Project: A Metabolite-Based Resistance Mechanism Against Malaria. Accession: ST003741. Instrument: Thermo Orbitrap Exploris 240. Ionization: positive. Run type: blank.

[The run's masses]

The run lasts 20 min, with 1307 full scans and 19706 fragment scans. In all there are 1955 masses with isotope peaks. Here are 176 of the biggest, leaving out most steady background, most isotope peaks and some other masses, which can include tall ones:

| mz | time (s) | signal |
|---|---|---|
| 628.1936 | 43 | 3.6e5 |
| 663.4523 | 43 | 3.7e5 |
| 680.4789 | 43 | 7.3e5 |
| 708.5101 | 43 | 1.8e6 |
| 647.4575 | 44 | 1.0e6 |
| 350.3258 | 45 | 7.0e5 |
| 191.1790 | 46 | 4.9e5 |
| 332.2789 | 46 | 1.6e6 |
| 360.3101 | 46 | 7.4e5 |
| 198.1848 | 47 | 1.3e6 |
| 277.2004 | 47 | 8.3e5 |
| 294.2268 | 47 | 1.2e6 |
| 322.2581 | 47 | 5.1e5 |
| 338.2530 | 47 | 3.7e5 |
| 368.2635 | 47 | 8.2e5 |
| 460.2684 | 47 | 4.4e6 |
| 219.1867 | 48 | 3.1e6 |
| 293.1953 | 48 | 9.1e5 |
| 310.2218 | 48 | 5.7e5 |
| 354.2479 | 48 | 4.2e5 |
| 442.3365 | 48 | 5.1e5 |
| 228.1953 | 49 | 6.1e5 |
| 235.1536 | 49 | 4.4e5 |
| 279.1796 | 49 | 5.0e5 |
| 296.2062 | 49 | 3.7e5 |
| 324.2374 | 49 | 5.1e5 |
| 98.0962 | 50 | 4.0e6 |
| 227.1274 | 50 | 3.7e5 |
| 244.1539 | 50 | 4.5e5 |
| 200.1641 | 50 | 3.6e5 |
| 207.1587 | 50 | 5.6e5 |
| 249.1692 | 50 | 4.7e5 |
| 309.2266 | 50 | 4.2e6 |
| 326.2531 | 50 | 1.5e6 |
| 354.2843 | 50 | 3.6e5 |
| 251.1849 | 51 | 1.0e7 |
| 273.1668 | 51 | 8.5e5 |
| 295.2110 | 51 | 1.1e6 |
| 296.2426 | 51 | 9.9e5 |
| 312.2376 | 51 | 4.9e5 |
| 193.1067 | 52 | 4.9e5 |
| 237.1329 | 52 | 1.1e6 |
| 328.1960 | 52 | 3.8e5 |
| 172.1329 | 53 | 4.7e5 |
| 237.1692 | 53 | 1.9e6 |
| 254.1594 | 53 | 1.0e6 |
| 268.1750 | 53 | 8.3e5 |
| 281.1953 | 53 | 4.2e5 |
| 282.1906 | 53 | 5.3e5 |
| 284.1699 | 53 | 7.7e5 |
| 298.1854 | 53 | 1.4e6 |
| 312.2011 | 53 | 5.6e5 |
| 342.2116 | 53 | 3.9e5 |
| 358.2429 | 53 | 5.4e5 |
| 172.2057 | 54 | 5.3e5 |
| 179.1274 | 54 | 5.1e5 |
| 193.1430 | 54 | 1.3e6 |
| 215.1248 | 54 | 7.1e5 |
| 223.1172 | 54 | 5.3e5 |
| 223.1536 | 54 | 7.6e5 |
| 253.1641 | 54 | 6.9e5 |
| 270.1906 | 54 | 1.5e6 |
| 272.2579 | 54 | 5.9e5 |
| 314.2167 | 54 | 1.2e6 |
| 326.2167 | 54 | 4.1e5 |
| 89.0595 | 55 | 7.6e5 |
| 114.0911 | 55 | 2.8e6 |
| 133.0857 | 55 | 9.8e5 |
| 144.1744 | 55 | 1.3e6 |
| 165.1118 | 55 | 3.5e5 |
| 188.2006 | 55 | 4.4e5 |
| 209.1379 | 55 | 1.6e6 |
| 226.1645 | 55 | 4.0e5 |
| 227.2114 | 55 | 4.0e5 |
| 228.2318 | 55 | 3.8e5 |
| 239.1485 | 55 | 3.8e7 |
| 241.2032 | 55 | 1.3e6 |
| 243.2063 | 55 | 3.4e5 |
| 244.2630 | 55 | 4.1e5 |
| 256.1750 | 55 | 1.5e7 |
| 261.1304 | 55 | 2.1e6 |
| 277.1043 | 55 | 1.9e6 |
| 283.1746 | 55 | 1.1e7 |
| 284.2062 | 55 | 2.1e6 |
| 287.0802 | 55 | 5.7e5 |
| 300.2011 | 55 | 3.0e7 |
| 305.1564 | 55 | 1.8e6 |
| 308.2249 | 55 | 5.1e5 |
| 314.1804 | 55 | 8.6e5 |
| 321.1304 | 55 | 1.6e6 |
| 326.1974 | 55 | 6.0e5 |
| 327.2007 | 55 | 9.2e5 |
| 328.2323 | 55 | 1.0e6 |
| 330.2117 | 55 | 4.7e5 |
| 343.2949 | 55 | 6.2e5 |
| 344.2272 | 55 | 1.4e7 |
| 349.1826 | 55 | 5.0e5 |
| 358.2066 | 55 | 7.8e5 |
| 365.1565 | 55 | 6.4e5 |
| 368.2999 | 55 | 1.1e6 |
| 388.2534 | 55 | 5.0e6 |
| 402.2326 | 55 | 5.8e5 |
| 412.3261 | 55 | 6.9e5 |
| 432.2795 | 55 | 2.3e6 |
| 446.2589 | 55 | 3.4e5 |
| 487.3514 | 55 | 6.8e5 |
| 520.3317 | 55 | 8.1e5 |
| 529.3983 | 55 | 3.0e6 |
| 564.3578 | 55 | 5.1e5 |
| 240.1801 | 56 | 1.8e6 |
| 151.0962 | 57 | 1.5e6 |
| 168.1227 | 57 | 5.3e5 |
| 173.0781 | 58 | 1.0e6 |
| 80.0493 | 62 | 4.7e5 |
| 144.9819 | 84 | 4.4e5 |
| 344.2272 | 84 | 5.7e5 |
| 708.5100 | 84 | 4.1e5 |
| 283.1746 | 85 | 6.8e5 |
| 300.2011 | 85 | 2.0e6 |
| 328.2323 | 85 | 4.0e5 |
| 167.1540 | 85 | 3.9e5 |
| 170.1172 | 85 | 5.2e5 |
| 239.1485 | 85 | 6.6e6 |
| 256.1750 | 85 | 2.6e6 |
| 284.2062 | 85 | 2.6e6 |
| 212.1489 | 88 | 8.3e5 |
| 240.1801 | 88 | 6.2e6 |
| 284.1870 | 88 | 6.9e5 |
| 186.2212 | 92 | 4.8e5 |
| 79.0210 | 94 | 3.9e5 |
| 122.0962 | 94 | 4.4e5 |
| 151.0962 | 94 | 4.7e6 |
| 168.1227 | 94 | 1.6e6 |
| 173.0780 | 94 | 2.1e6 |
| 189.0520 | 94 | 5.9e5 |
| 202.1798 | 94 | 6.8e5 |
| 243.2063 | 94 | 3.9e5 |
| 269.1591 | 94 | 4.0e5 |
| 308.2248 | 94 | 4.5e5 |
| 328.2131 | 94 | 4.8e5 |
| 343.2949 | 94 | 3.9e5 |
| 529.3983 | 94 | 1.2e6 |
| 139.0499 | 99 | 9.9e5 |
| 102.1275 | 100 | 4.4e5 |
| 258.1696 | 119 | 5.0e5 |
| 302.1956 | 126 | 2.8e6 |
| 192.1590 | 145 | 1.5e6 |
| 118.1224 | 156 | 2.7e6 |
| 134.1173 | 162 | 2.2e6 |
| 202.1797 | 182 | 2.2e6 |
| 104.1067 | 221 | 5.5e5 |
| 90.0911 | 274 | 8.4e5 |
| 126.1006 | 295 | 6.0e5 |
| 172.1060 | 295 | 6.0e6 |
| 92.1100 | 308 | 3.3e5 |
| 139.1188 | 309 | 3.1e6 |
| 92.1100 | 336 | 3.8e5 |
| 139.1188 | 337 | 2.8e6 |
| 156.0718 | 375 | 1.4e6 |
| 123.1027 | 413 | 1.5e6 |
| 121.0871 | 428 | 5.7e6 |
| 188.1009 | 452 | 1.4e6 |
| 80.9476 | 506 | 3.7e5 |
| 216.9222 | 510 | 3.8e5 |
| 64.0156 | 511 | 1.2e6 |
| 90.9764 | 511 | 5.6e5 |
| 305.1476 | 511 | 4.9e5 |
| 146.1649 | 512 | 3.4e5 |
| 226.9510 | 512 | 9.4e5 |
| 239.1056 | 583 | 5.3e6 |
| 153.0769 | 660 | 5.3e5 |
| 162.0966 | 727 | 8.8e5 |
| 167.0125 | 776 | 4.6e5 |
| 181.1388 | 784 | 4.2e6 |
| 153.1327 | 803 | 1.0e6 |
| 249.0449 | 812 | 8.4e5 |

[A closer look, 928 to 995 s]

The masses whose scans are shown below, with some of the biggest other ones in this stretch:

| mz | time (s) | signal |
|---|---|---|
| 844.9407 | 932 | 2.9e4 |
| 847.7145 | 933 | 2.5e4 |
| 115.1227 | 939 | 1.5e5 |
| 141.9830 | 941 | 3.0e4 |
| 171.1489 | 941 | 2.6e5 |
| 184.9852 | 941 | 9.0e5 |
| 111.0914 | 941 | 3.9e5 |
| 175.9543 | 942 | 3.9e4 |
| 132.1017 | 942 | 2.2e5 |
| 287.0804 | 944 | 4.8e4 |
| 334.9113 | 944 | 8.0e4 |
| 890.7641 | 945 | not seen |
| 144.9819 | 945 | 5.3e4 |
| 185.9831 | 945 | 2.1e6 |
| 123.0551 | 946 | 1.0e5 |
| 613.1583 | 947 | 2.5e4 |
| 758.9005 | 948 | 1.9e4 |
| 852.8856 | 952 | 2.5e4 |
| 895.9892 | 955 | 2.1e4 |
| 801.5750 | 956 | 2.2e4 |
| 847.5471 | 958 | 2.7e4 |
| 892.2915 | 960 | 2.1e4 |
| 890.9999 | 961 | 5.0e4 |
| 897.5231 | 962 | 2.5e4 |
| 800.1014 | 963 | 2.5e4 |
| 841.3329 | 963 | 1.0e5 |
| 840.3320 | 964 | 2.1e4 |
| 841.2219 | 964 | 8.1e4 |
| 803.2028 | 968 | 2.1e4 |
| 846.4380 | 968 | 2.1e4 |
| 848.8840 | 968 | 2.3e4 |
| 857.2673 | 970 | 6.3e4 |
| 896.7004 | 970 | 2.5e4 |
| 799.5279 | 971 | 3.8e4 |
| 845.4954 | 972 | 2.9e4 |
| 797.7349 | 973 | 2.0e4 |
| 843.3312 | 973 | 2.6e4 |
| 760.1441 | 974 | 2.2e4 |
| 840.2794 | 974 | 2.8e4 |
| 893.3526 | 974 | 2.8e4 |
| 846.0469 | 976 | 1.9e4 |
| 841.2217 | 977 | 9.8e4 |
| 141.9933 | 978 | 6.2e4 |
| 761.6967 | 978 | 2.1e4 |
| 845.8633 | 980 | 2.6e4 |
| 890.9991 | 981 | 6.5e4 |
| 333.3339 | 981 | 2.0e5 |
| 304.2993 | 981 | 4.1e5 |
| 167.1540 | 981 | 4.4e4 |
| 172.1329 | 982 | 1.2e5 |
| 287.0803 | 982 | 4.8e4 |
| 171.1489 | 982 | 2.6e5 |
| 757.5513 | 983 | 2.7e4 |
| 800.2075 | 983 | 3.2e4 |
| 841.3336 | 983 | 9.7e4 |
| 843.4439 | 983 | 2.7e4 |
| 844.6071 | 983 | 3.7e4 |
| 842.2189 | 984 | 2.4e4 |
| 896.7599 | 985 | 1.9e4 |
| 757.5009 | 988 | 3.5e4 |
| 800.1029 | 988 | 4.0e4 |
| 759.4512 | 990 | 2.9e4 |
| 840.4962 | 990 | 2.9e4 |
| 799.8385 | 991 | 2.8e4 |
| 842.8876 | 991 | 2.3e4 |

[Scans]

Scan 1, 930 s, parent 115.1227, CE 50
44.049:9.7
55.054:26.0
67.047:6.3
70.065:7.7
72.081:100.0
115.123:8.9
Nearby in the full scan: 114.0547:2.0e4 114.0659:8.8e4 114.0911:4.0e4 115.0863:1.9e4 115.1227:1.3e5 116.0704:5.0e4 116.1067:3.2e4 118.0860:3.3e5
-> Ion C6H15N2+, likely [M+H]+ of C6H14N2; structure open. Confidence 0.74.
Candidates for C6H14N2 [M+H]+, with the chance of each:
  2,4,5-trimethylimidazolidine, CC1NC(C)C(C)N1 0.05
  2-methyl-1,3-diazepane, CC1NCCCCN1 0.04
  N'-ethenylbutane-1,4-diamine, C=CNCCCCN 0.04
  2-(aziridin-1-yl)-2-methylpropan-1-amine, CC(C)(CN)N1CC1 0.03
  not listed 0.84
Peak formulas, by exact mass:
  44.049 C2H6N+ loss of C4H9N
  55.054 C4H7+ loss of C2H8N2
  70.065 C4H8N+ loss of C2H7N
  72.081 C4H10N+ loss of C2H5N
  115.123 C6H15N2+ (precursor)

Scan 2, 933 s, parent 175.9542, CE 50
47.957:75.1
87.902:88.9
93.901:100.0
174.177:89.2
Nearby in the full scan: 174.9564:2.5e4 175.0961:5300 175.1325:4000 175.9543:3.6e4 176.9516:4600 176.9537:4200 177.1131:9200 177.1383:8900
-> Reads as inorganic or metal-containing ion. Confidence 0.65.

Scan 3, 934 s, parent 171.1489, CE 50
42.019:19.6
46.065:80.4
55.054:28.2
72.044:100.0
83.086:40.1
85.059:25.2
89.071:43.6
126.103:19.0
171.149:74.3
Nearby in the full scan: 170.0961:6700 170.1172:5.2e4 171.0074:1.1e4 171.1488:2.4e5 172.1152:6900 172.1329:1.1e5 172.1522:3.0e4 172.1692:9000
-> [M+H]+ of C9H18N2O: 3-Cyclohexyl-1,1-dimethylurea, CN(C)C(=O)NC1CCCCC1. Confidence 0.91. Likely class: Organic carbonic acids and derivatives.
Candidates for C9H18N2O [M+H]+, with the chance of each:
  3-Cyclohexyl-1,1-dimethylurea, CN(C)C(=O)NC1CCCCC1 0.91
  not listed 0.09
Peak formulas, by exact mass:
  46.065 C2H8N+
  55.054 C4H7+
  72.044 C3H6NO+ loss of C6H13N
  83.086 C6H11+ loss of C3H8N2O
  89.071 C3H9N2O+ loss of C6H10
  171.149 C9H19N2O+ (precursor)

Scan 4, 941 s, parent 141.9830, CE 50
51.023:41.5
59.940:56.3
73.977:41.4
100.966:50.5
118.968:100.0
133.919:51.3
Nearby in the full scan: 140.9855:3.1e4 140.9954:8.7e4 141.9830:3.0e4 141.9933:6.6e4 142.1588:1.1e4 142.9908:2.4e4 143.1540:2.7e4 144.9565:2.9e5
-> Reads as inorganic or metal-containing ion. Confidence 0.65. The spectrum may be mixed.

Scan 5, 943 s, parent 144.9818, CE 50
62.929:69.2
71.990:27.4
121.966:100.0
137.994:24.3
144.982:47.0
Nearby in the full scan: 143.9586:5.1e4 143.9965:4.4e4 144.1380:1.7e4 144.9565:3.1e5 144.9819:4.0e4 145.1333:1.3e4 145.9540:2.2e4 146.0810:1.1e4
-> Reads as inorganic or metal-containing ion. Confidence 0.65. The spectrum may be mixed.

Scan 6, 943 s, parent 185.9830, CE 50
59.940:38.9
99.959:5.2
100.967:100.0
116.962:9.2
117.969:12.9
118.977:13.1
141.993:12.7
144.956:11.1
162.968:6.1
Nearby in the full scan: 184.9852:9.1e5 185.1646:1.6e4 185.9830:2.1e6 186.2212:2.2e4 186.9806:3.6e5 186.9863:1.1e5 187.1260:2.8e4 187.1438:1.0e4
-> Reads as inorganic or metal-containing ion. Confidence 0.80.

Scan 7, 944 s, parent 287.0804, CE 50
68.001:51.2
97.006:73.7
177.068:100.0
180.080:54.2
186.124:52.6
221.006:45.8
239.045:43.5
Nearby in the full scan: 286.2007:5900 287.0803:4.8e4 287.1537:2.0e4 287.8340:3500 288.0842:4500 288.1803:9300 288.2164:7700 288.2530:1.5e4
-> Tentative composition C9H21O6P2+. A better scan would help confirm this. Confidence 0.70.
Candidates for C9H20O6P2 [M+H]+, with the chance of each:
  CCC1(COP(C)(=O)OC)COP(C)(=O)OC1 0.22
  not listed 0.78
Peak formulas, by exact mass:
  97.006 CH6O3P+
  177.068 C7H14O3P+

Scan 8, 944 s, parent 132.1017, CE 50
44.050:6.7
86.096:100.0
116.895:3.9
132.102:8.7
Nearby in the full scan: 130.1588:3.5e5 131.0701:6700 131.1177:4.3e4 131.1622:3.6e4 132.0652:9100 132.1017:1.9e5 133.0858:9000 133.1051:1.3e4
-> Ion C6H14NO2+, likely [M+H]+ of C6H13NO2; structure open. Confidence 0.73.
Candidates for C6H13NO2 [M+H]+, with the chance of each:
  Isoleucine, CCC(C)C(N)C(=O)O 0.13
  Leucine, CC(C)CC(N)C(=O)O 0.04
  not listed 0.83
Peak formulas, by exact mass:
  44.050 C2H6N+ loss of C4H8O2
  86.096 C5H12N+ loss of CH2O2
  132.102 C6H14NO2+ (precursor)

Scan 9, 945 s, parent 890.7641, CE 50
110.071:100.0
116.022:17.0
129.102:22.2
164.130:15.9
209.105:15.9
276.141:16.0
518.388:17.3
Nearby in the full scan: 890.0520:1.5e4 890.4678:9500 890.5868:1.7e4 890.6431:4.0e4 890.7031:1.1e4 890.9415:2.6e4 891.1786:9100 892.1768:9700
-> No formula scored well. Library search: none.

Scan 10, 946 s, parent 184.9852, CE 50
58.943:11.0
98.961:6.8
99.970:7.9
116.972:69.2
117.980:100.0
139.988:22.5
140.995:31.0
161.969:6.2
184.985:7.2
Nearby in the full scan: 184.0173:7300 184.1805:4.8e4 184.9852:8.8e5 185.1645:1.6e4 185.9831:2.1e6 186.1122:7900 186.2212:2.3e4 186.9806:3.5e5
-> Reads as inorganic or metal-containing ion. Confidence 0.80.

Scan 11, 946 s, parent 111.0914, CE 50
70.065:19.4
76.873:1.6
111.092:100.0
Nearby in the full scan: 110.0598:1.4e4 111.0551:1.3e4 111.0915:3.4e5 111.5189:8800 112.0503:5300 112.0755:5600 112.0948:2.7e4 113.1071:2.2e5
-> Composition C6H11N2+; not identified further. A better scan would help confirm this. Confidence 0.97.
Peak formulas, by exact mass:
  70.065 C4H8N+ loss of C2H3N
  111.092 C6H11N2+ (precursor)

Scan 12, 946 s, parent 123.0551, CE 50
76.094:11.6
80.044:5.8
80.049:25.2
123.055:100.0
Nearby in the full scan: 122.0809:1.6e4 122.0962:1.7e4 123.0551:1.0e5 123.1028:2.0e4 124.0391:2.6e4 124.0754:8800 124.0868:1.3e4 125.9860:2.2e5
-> Ion C6H7N2O+, likely [M+H]+ of C6H6N2O; structure open. Confidence 0.79.
Candidates for C6H6N2O [M+H]+, with the chance of each:
  Nicotinamide, NC(=O)c1cccnc1 0.32
  Isonicotinamide, NC(=O)c1ccncc1 0.07
  4H-pyrrolo[1,2-e][1,2,5]oxadiazine, C1=NOc2cccn2C1 0.06
  not listed 0.55
Peak formulas, by exact mass:
  80.049 C5H6N+ loss of HNCO
  123.055 C6H7N2O+ (precursor)

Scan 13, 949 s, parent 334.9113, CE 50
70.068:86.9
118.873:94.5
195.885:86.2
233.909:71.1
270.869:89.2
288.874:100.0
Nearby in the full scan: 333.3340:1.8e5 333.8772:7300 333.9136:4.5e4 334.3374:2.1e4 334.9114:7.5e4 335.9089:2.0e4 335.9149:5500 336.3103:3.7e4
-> Reads as inorganic or metal-containing ion. Confidence 0.65.

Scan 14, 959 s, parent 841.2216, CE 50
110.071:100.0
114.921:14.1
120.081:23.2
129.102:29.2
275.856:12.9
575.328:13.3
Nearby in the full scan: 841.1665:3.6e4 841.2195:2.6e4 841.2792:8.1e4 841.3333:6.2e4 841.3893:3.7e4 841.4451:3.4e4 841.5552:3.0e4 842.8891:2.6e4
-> No formula scored well. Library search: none. The spectrum may be mixed.

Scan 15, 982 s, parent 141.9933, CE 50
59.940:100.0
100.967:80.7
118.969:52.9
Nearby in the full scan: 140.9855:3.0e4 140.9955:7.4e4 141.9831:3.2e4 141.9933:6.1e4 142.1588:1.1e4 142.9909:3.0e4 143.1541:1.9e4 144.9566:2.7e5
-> Reads as inorganic or metal-containing ion. A better scan would help confirm this. Confidence 0.78.

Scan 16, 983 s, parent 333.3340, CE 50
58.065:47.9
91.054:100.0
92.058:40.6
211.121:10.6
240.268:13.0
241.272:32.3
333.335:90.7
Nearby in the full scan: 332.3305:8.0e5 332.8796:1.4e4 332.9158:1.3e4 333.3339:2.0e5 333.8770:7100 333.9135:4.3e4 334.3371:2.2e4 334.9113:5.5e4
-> Likely Benzyl-dimethyl-tetradecylammonium, CCCCCCCCCCCCCC[N+](C)(C)Cc1ccccc1 or a close isomer (C23H42N, [M]+). Confidence 0.90. Likely class: Benzene and substituted derivatives. The selected precursor is its M+1 isotope peak.

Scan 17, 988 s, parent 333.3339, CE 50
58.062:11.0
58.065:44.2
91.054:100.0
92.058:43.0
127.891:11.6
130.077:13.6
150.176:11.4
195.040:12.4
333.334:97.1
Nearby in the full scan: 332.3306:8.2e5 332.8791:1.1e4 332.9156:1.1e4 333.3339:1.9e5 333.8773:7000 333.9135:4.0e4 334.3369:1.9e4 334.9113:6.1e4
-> Likely Benzyl-dimethyl-tetradecylammonium, CCCCCCCCCCCCCC[N+](C)(C)Cc1ccccc1 or a close isomer (C23H42N, [M]+). The selected precursor is its M+1 isotope peak. Confidence 0.90.

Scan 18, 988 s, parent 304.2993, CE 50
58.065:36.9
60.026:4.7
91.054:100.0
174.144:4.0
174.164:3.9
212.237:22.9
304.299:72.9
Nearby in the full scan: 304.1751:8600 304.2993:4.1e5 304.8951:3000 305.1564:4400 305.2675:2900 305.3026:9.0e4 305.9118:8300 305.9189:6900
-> Composition C21H38N+; not identified further. Confidence 1.00. Likely class: Benzene and substituted derivatives.
Peak formulas, by exact mass:
  58.065 C3H8N+
  91.054 C7H7+
  212.237 C14H30N+ loss of C7H8
  304.299 C21H38N+ (precursor)

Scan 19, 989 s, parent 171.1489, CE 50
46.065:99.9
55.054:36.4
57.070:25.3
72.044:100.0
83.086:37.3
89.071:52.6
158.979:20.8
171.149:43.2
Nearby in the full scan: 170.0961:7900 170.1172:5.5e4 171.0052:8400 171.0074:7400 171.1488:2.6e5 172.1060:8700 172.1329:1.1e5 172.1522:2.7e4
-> [M+H]+ of C9H18N2O: 3-Cyclohexyl-1,1-dimethylurea, CN(C)C(=O)NC1CCCCC1. Confidence 0.92.
Candidates for C9H18N2O [M+H]+, with the chance of each:
  3-Cyclohexyl-1,1-dimethylurea, CN(C)C(=O)NC1CCCCC1 0.92
  not listed 0.08
Peak formulas, by exact mass:
  46.065 C2H8N+
  55.054 C4H7+
  57.070 C4H9+
  72.044 C3H6NO+ loss of C6H13N
  83.086 C6H11+ loss of C3H8N2O
  89.071 C3H9N2O+ loss of C6H10
  171.149 C9H19N2O+ (precursor)

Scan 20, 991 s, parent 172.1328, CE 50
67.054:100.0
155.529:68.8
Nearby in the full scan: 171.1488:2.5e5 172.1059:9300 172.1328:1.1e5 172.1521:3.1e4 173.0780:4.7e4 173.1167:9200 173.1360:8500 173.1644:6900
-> Composition C9H18NO2+; not identified further. A better scan would help confirm this. Confidence 0.97.
Peak formulas, by exact mass:
  67.054 C5H7+

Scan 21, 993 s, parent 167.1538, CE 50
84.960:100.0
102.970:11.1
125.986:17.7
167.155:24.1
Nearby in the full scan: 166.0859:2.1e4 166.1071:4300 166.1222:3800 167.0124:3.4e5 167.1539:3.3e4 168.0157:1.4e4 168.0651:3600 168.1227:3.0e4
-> Tentative composition C10H19N2+. Another ion of the same compound would help confirm this. Much of the strong signal is not assigned to this ion. The spectrum may be mixed.

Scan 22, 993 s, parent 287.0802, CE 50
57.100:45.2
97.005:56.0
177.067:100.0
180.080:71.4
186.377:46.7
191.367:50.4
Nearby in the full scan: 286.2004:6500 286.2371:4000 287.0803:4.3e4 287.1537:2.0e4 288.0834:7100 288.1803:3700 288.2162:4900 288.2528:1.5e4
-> Tentative composition C9H21O6P2+. A better scan would help confirm this. Much of the strong signal is not assigned to this ion.

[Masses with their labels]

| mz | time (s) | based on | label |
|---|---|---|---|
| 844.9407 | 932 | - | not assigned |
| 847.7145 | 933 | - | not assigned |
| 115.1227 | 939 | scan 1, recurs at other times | probably C6H14N2 [M+H]+ (perhaps background, or a peak's tail) |
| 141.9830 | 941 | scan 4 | probably an inorganic or metal-containing ion |
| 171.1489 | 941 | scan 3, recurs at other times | 3-Cyclohexyl-1,1-dimethylurea, C9H18N2O [M+H]+ (perhaps background, or a peak's tail) |
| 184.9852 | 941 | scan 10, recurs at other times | probably an inorganic or metal-containing ion (perhaps background, or a peak's tail) |
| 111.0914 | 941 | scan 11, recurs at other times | probably C6H11N2+ (perhaps background, or a peak's tail) |
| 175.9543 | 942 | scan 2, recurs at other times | probably an inorganic or metal-containing ion (perhaps background, or a peak's tail) |
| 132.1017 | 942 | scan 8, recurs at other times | probably C6H13NO2 [M+H]+ (perhaps background, or a peak's tail) |
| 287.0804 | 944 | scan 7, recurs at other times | tentatively C9H21O6P2+ (perhaps background, or a peak's tail) |
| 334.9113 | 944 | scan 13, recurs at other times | probably an inorganic or metal-containing ion (perhaps background, or a peak's tail) |
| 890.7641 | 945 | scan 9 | not assigned |
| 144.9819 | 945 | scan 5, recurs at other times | probably an inorganic or metal-containing ion (perhaps background, or a peak's tail) |
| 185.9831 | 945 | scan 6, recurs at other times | probably an inorganic or metal-containing ion (perhaps background, or a peak's tail) |
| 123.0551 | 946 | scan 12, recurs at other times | probably C6H6N2O [M+H]+ (perhaps background, or a peak's tail) |
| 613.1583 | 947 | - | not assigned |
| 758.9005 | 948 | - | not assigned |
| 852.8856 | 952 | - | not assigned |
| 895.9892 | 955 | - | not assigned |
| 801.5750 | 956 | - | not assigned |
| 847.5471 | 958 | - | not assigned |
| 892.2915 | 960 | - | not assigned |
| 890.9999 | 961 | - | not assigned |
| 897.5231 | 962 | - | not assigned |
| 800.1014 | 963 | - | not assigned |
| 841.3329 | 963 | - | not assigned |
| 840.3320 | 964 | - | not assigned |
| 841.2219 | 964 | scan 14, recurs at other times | not assigned (perhaps background, or a peak's tail) |
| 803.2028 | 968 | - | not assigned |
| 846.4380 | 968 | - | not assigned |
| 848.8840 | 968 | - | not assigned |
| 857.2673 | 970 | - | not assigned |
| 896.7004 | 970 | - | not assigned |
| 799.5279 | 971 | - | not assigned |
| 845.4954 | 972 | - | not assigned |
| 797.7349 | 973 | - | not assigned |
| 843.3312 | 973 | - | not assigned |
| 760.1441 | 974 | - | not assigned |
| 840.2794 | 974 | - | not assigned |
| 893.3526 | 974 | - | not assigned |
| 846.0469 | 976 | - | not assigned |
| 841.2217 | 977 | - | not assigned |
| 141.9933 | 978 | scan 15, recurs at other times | probably an inorganic or metal-containing ion (perhaps background, or a peak's tail) |
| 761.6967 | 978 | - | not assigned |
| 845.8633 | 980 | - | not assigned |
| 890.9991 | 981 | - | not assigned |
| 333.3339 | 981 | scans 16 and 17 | perhaps an isotope peak of C23H42N+ |
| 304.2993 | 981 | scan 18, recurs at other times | C21H38N+ (perhaps background, or a peak's tail) |
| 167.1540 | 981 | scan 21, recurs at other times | tentatively C10H19N2+ (the spectrum may be mixed) (perhaps background, or a peak's tail) |
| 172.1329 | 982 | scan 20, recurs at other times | probably C9H18NO2+ (perhaps background, or a peak's tail) |
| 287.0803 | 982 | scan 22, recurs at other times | tentatively C9H21O6P2+ (the spectrum may be mixed) (perhaps background, or a peak's tail) |
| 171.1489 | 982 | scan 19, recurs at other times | 3-Cyclohexyl-1,1-dimethylurea, C9H18N2O [M+H]+ (perhaps background, or a peak's tail) |
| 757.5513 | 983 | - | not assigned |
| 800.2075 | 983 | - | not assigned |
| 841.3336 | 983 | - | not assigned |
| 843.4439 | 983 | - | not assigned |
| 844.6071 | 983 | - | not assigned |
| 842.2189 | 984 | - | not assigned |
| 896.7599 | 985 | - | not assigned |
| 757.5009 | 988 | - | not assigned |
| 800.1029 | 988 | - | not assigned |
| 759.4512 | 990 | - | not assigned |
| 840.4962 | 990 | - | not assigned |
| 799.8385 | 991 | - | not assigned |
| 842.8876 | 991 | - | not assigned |